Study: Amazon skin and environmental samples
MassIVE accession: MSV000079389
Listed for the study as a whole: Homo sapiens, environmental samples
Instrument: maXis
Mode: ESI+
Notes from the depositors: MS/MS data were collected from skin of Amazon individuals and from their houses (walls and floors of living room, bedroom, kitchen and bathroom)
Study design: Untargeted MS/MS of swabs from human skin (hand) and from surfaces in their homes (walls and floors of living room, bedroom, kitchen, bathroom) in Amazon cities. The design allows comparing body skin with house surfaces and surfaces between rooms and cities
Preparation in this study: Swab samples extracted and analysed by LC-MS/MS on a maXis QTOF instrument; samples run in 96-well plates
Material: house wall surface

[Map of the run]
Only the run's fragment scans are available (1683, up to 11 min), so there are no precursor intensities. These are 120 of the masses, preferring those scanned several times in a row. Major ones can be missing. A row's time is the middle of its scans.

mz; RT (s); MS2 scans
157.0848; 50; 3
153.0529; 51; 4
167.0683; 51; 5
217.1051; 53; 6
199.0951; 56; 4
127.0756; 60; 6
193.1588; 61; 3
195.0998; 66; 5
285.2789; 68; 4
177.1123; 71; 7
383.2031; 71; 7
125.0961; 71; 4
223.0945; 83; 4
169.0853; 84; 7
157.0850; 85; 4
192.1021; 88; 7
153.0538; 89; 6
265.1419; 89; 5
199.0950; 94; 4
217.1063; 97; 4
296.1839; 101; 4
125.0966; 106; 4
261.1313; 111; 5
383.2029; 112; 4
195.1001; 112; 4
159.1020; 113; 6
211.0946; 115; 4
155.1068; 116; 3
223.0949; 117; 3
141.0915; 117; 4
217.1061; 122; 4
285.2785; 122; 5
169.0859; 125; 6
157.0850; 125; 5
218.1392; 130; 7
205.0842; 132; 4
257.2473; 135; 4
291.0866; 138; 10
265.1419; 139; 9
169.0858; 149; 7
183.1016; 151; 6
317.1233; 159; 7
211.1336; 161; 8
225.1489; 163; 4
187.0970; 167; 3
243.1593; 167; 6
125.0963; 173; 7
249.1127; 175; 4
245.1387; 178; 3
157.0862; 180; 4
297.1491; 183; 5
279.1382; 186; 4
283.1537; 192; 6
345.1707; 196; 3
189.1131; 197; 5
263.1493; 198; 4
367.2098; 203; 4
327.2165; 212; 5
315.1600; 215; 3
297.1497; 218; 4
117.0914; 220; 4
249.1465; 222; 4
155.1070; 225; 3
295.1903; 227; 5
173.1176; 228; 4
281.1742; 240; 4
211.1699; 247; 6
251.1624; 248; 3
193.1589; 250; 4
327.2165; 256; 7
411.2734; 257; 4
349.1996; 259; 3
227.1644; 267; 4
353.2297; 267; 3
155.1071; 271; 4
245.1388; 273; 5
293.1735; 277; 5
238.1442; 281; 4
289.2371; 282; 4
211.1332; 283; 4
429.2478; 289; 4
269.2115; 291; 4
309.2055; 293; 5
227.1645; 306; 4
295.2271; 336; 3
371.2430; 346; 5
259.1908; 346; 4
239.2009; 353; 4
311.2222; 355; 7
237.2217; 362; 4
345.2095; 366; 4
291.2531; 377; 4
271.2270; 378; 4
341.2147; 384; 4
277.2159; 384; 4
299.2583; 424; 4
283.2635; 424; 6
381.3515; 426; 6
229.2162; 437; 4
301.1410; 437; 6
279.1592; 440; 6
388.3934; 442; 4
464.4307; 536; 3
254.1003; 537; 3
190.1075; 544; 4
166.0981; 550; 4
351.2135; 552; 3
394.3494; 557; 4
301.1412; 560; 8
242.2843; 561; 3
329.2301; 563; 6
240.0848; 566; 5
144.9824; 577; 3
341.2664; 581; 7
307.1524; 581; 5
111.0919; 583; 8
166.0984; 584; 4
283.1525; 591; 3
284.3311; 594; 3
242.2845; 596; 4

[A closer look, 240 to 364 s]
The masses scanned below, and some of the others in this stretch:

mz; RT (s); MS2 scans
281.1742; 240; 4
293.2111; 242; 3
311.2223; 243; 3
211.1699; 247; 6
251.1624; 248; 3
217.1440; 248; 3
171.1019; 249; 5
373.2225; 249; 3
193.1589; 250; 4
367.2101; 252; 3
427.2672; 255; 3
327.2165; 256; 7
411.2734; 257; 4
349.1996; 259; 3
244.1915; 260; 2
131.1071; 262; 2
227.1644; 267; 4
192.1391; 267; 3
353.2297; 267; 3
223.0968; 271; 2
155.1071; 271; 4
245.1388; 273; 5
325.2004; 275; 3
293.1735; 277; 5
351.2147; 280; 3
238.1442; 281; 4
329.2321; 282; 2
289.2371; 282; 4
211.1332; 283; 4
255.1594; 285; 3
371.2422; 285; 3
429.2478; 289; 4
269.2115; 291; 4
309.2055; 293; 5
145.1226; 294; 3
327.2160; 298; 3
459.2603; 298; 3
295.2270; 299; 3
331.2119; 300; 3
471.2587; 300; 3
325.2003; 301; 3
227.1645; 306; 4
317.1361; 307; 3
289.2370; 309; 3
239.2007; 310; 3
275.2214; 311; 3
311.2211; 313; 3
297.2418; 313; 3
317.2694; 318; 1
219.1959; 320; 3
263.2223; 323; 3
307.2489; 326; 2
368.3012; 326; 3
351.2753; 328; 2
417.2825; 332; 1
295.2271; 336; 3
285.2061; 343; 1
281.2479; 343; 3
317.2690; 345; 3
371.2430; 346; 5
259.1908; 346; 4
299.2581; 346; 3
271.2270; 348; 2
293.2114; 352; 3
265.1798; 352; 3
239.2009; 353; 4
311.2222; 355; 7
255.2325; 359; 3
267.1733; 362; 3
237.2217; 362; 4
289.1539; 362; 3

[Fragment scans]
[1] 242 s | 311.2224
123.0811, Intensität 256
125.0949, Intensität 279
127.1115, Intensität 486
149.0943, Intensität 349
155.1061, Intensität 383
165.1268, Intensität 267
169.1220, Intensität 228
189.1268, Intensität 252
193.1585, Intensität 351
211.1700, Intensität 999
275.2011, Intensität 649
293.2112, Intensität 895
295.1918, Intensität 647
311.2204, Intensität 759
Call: The ion is C18H31O4+. Confidence 0.99.

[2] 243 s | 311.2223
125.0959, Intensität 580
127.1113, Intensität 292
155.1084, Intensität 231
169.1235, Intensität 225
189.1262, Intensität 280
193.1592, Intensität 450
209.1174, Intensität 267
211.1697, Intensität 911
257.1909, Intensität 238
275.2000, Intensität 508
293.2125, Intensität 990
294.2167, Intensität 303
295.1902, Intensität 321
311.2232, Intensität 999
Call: The ion is C18H31O4+. Confidence 0.99.

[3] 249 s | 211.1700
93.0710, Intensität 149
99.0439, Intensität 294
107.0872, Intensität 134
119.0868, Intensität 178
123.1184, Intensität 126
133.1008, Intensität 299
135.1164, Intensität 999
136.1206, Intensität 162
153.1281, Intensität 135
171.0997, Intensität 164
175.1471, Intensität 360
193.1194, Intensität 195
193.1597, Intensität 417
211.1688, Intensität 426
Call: The ion is C13H23O2+. Confidence 0.99.

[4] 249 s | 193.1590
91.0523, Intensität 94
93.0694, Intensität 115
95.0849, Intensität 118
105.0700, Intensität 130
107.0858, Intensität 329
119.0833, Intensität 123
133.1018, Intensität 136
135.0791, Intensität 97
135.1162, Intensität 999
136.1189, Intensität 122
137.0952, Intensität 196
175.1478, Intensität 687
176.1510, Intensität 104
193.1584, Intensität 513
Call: The ion is C13H21O+. Confidence 0.98.

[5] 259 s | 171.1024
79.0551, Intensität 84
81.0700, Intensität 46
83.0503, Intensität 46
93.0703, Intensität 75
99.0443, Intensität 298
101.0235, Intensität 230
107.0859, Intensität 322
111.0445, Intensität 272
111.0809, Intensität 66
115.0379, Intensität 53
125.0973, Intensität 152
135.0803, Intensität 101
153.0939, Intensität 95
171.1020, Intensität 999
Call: The ion is C9H15O3+. Confidence 1.00.

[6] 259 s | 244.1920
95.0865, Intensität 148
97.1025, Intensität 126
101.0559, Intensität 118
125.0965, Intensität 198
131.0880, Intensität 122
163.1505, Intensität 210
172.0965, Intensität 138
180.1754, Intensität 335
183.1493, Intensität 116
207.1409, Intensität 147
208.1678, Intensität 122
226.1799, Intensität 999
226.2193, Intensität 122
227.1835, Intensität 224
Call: C13H26NO3+; most likely C13H25NO3 as [M+H]+. No structure assigned. Confidence 0.92.
Possible structures for C13H25NO3 [M+H]+ (probability):
- N-Undecanoylglycine, CCCCCCCCCCC(=O)NCC(=O)O, p=0.31
- something else, p=0.69

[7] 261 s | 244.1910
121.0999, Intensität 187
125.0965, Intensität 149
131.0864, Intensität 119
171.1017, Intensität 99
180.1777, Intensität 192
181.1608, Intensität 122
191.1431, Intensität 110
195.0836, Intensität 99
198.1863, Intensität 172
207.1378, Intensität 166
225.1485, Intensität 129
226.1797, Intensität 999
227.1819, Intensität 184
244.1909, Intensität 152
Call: C13H26NO3+; most likely C13H25NO3 as [M+H]+. No structure assigned. Confidence 0.92.
Possible structures for C13H25NO3 [M+H]+ (probability):
- N-Undecanoylglycine, CCCCCCCCCCC(=O)NCC(=O)O, p=0.43
- something else, p=0.57

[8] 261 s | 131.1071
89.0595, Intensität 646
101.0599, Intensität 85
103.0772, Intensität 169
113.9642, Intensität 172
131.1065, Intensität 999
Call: C7H15O2+; most likely C7H14O2 as [M+H]+. No structure assigned. Confidence 0.97. Class: Fatty Acyls.
Possible structures for C7H14O2 [M+H]+ (probability):
- 2-methylhexanoic acid, CCCCC(C)C(=O)O, p=0.27
- CCCC(C)CC(=O)O, p=0.08
- 5-methylhexanoic acid, CC(C)CCCC(=O)O, p=0.06
- Heptanoate, CCCCCCC(=O)O, p=0.06
- Methyl hexanoate, CCCCCC(=O)OC, p=0.05
- something else, p=0.48

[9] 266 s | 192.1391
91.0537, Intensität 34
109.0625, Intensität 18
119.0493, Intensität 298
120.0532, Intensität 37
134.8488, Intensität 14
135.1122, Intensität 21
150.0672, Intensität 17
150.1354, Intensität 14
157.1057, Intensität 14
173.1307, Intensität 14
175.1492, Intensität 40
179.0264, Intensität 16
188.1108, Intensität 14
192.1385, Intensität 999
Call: The ion is C12H18NO+. Confidence 0.99. Class: Benzene and substituted derivatives.

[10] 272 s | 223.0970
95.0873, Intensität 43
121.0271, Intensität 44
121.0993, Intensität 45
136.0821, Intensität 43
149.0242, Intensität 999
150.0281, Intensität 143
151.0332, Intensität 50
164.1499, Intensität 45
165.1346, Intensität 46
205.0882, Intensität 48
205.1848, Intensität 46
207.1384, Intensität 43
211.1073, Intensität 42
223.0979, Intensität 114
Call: C12H15O4+; most likely C12H14O4 as [M+H]+. No structure assigned. Confidence 0.95. Class: Benzene and substituted derivatives.
Possible structures for C12H14O4 [M+H]+ (probability):
- Diethyl phthalate, CCOC(=O)c1ccccc1C(=O)OCC, p=0.24
- Monobutyl phthalate, CCCCOC(=O)c1ccccc1C(=O)O, p=0.13
- something else, p=0.63

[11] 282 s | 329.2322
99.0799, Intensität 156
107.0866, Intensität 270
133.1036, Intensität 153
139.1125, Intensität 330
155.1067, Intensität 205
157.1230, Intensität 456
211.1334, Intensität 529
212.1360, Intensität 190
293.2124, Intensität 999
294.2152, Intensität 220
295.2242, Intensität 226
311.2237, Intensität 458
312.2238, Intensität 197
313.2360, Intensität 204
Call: C18H33O5+; most likely C18H32O5 as [M+H]+. No structure assigned. Confidence 0.78.

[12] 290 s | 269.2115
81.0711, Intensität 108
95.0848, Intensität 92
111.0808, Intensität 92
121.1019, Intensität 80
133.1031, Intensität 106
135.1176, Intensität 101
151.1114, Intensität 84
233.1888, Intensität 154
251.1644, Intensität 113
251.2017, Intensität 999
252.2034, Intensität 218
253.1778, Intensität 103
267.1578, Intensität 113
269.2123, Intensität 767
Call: The ion is C16H29O3+. Confidence 1.00.

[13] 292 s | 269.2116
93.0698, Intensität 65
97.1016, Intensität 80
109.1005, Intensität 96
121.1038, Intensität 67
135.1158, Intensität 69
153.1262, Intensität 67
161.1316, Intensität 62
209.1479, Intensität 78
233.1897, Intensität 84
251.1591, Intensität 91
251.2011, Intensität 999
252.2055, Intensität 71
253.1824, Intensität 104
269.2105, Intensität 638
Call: The ion is C16H29O3+. Confidence 0.99.

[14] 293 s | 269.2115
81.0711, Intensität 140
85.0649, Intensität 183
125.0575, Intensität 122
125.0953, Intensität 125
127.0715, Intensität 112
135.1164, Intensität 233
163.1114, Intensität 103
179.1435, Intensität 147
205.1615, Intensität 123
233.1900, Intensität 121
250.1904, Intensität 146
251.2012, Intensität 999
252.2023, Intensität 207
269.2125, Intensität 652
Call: The ion is C16H29O3+. Confidence 0.97.

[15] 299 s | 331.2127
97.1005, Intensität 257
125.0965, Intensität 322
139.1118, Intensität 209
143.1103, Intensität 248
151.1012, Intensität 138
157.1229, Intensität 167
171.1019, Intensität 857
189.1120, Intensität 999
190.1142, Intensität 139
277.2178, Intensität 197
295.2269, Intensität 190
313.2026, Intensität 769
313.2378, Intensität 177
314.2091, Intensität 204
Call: C17H31O6+; most likely C17H30O6 as [M+H]+. No structure assigned. Confidence 0.71.

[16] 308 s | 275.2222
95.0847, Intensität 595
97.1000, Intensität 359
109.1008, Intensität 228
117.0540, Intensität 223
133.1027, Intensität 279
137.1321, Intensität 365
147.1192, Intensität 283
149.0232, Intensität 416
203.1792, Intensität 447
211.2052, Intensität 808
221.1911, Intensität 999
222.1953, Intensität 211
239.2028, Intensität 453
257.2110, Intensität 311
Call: C15H31O4+; most likely C15H30O4 as [M+H]+. No structure assigned. Confidence 0.96.

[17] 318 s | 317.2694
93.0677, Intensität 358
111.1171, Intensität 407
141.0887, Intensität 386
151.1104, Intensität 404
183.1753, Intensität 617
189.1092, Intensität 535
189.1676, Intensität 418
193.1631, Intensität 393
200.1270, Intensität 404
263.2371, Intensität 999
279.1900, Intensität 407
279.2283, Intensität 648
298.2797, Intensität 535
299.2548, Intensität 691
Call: Neutral losses: 3 H2O to 263.2371. [M+H]+ of C18H36O4; a weak lead is 9,10-Dihydroxystearic acid, CCCCCCCCC(O)C(O)CCCCCCCC(=O)O or something close to it. Much of the strong signal is not assigned to this ion.

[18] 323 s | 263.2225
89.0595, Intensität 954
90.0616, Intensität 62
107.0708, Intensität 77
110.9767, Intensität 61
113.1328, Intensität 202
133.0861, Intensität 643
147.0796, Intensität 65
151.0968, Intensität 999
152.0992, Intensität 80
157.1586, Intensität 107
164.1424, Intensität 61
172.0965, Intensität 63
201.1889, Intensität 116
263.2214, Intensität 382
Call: C14H31O4+; most likely C14H30O4 as [M+H]+. No structure assigned. Confidence 0.95.
Possible structures for C14H30O4 [M+H]+ (probability):
- 2-[2-(2-octoxyethoxy)ethoxy]ethanol, CCCCCCCCOCCOCCOCCO, p=0.50
- 2-[2-[2-(2-ethylhexoxy)ethoxy]ethoxy]ethanol, CCCCC(CC)COCCOCCOCCO, p=0.04
- something else, p=0.46

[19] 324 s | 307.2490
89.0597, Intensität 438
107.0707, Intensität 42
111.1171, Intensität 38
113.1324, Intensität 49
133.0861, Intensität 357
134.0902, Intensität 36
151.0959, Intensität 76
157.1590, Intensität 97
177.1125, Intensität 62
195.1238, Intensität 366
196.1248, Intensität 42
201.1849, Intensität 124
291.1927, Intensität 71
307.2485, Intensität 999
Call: The ion is C16H35O5+. Confidence 1.00. Class: Organooxygen compounds.

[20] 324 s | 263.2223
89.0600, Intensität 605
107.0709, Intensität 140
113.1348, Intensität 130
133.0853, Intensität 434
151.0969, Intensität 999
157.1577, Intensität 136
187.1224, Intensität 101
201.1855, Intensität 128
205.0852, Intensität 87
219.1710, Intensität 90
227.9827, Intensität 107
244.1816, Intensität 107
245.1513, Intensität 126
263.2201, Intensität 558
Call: C14H31O4+; most likely C14H30O4 as [M+H]+. No structure assigned. Confidence 0.95. Class: Organooxygen compounds.
Possible structures for C14H30O4 [M+H]+ (probability):
- 2-[2-(2-octoxyethoxy)ethoxy]ethanol, CCCCCCCCOCCOCCOCCO, p=0.45
- 2-[2-[2-(2-ethylhexoxy)ethoxy]ethoxy]ethanol, CCCCC(CC)COCCOCCOCCO, p=0.04
- something else, p=0.51

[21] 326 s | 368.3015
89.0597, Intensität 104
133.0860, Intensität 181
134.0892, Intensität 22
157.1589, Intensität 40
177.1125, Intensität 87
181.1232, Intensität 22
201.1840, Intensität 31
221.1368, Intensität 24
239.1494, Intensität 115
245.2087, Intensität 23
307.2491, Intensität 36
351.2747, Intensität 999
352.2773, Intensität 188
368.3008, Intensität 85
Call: C18H42NO6+; most likely C18H38O6 as [M+NH4]+. No structure assigned. Confidence 0.98. Class: Organooxygen compounds.
Possible structures for C18H38O6 [M+NH4]+ (probability):
- 3,6,9,12,15-Pentaoxatricosan-1-ol, CCCCCCCCOCCOCCOCCOCCOCCO, p=0.27
- CCC(C)CCCCOCCOCCOCCOCCOCCO, p=0.08
- CC(C)CCCCCOCCOCCOCCOCCOCCO, p=0.05
- CCCCC(C)CCOCCOCCOCCOCCOCCO, p=0.04
- something else, p=0.56

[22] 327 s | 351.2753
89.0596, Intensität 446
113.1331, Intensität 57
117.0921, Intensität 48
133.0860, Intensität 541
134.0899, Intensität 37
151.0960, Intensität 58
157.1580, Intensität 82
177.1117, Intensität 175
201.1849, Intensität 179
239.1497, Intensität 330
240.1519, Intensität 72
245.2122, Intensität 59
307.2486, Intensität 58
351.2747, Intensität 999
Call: Elutes with scan 21, and together they fit one molecule, C18H38O6, as [M+NH4]+ there and [M+H]+ here. So this ion is probably C18H39O6+.
Possible structures for C18H38O6 [M+H]+ (probability):
- 3,6,9,12,15-Pentaoxatricosan-1-ol, CCCCCCCCOCCOCCOCCOCCOCCO, p=0.27
- something else, p=0.73

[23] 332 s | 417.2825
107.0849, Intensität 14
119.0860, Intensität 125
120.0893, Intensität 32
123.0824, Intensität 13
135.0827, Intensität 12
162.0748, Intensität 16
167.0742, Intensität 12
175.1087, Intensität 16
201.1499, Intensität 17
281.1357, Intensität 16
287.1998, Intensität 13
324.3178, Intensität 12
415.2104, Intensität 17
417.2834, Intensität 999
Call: C20H42NaO7+; most likely C20H42O7 as [M+Na]+. No structure assigned. Confidence 0.91. Class: Organooxygen compounds. Another ion of the same compound would help confirm this.

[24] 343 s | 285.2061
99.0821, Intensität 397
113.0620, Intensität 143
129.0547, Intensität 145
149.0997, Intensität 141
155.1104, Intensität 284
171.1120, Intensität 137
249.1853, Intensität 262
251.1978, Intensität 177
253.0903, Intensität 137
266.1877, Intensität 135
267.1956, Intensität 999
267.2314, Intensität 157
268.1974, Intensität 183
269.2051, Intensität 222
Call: Neutral losses: H2O to 267.1956, 2 H2O to 249.1853. C16H29O4+; most likely C16H28O4 as [M+H]+. No structure assigned. Much of the strong signal is not assigned to this ion.

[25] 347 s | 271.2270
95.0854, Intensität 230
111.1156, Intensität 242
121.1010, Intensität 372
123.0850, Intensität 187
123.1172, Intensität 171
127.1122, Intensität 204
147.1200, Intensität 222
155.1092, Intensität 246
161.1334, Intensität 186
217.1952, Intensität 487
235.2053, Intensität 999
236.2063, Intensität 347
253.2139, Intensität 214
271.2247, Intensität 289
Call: The ion is C16H31O3+. Confidence 0.98.

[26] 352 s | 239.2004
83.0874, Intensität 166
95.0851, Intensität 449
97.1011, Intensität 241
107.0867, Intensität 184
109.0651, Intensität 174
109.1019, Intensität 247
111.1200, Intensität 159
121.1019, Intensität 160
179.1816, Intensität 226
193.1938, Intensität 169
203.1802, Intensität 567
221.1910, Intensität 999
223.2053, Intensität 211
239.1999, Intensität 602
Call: The ion is C15H27O2+. Confidence 0.99.

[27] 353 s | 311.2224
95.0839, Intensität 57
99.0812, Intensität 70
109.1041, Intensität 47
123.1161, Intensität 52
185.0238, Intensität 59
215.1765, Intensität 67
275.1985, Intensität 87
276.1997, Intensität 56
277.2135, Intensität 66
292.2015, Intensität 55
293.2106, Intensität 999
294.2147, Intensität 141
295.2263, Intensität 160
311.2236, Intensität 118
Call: The ion is C18H31O4+. Confidence 0.98.

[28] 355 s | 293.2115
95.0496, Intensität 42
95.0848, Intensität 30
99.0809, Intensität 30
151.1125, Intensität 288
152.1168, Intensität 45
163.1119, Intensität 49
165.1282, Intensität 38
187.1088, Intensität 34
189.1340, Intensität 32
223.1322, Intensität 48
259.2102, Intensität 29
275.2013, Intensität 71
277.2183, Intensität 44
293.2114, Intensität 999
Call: The ion is C18H29O3+. Confidence 0.97.

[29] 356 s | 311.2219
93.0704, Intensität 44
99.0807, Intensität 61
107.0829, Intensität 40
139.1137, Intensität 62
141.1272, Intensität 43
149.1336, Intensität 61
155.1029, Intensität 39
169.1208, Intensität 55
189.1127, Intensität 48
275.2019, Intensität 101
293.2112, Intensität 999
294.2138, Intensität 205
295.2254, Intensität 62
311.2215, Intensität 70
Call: C18H31O4+; most likely C18H30O4 as [M+H]+. No structure assigned. Confidence 0.95.

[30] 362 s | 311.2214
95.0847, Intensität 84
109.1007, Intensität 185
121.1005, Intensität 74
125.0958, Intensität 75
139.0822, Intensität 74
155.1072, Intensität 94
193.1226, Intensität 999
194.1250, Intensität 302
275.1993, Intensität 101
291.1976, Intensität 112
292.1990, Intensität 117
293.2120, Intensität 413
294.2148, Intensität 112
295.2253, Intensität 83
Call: The ion is C18H31O4+. Confidence 0.96.

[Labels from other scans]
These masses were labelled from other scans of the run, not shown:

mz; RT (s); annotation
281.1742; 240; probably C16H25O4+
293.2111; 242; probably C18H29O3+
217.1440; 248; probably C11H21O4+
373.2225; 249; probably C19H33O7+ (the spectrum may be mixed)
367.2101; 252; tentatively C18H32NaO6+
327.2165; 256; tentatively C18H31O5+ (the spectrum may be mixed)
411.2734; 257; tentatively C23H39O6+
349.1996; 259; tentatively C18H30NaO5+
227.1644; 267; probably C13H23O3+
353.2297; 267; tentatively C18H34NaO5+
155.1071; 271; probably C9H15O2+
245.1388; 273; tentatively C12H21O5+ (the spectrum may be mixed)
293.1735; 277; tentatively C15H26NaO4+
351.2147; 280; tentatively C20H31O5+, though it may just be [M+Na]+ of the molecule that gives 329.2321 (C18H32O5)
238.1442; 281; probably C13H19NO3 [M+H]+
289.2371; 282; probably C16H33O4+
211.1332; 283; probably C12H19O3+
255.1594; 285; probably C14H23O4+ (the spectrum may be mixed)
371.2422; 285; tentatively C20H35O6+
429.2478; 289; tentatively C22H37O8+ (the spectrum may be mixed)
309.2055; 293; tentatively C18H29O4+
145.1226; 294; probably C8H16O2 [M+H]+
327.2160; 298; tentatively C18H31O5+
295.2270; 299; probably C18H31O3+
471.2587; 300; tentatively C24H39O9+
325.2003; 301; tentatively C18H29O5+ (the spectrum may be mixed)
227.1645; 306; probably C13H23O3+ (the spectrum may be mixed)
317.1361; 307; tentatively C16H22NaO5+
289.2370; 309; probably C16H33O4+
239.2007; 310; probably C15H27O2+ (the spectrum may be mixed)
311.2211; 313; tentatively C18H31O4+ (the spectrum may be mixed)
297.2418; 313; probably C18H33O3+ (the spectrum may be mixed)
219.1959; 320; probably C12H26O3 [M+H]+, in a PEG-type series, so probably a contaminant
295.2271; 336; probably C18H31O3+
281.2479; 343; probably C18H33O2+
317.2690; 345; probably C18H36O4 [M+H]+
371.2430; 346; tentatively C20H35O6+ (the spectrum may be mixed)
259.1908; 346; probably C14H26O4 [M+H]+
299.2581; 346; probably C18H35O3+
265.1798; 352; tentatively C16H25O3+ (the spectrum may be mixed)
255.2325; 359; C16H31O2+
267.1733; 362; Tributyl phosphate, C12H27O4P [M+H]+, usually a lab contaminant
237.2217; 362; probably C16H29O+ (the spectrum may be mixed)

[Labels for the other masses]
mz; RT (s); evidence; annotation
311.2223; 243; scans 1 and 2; C18H31O4+
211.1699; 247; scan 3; C13H23O2+
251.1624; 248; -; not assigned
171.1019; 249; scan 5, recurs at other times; C9H15O3+ (perhaps background, or a peak's tail)
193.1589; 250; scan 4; C13H21O+
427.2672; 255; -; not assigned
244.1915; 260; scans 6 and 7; probably C13H25NO3 [M+H]+
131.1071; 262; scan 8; probably C7H14O2 [M+H]+
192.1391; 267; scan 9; C12H18NO+
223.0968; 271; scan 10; probably C12H14O4 [M+H]+
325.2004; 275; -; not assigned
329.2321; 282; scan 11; probably C18H32O5 [M+H]+
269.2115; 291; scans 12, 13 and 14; C16H29O3+
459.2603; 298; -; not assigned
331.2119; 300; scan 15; probably C17H30O6 [M+H]+
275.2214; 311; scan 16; probably C15H30O4 [M+H]+
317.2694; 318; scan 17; tentatively 9,10-Dihydroxystearic acid or an isomer, C18H36O4 [M+H]+ (the spectrum may be mixed)
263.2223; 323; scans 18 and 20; probably C14H30O4 [M+H]+, in a PEG-type series, so probably a contaminant
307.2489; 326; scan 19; C16H35O5+, in a PEG-type series, so probably a contaminant
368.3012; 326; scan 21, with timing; probably [M+NH4]+ of the molecule that gives 351.2753 (C18H38O6), in a PEG-type series, so probably a contaminant
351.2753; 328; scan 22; probably C18H38O6 [M+H]+, in a PEG-type series, so probably a contaminant
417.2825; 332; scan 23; probably C20H42O7 [M+Na]+
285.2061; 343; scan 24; probably C16H28O4 [M+H]+ (the spectrum may be mixed)
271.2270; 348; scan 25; C16H31O3+
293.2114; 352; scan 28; C18H29O3+
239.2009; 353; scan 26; C15H27O2+
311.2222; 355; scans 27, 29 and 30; probably C18H30O4 [M+H]+
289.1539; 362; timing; probably [M+Na]+ of the molecule that gives 267.1733 (Tributyl phosphate), usually a lab contaminant

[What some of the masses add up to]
- At 328 s, 2 masses probably come from one molecule, C18H38O6, in a PEG-type series, so probably a contaminant: 351.2753 [M+H]+ and 368.3012 [M+NH4]+.
- At 362 s, 2 masses probably come from one molecule, Tributyl phosphate (C12H27O4P), usually a lab contaminant: 267.1733 [M+H]+ and 289.1539 [M+Na]+.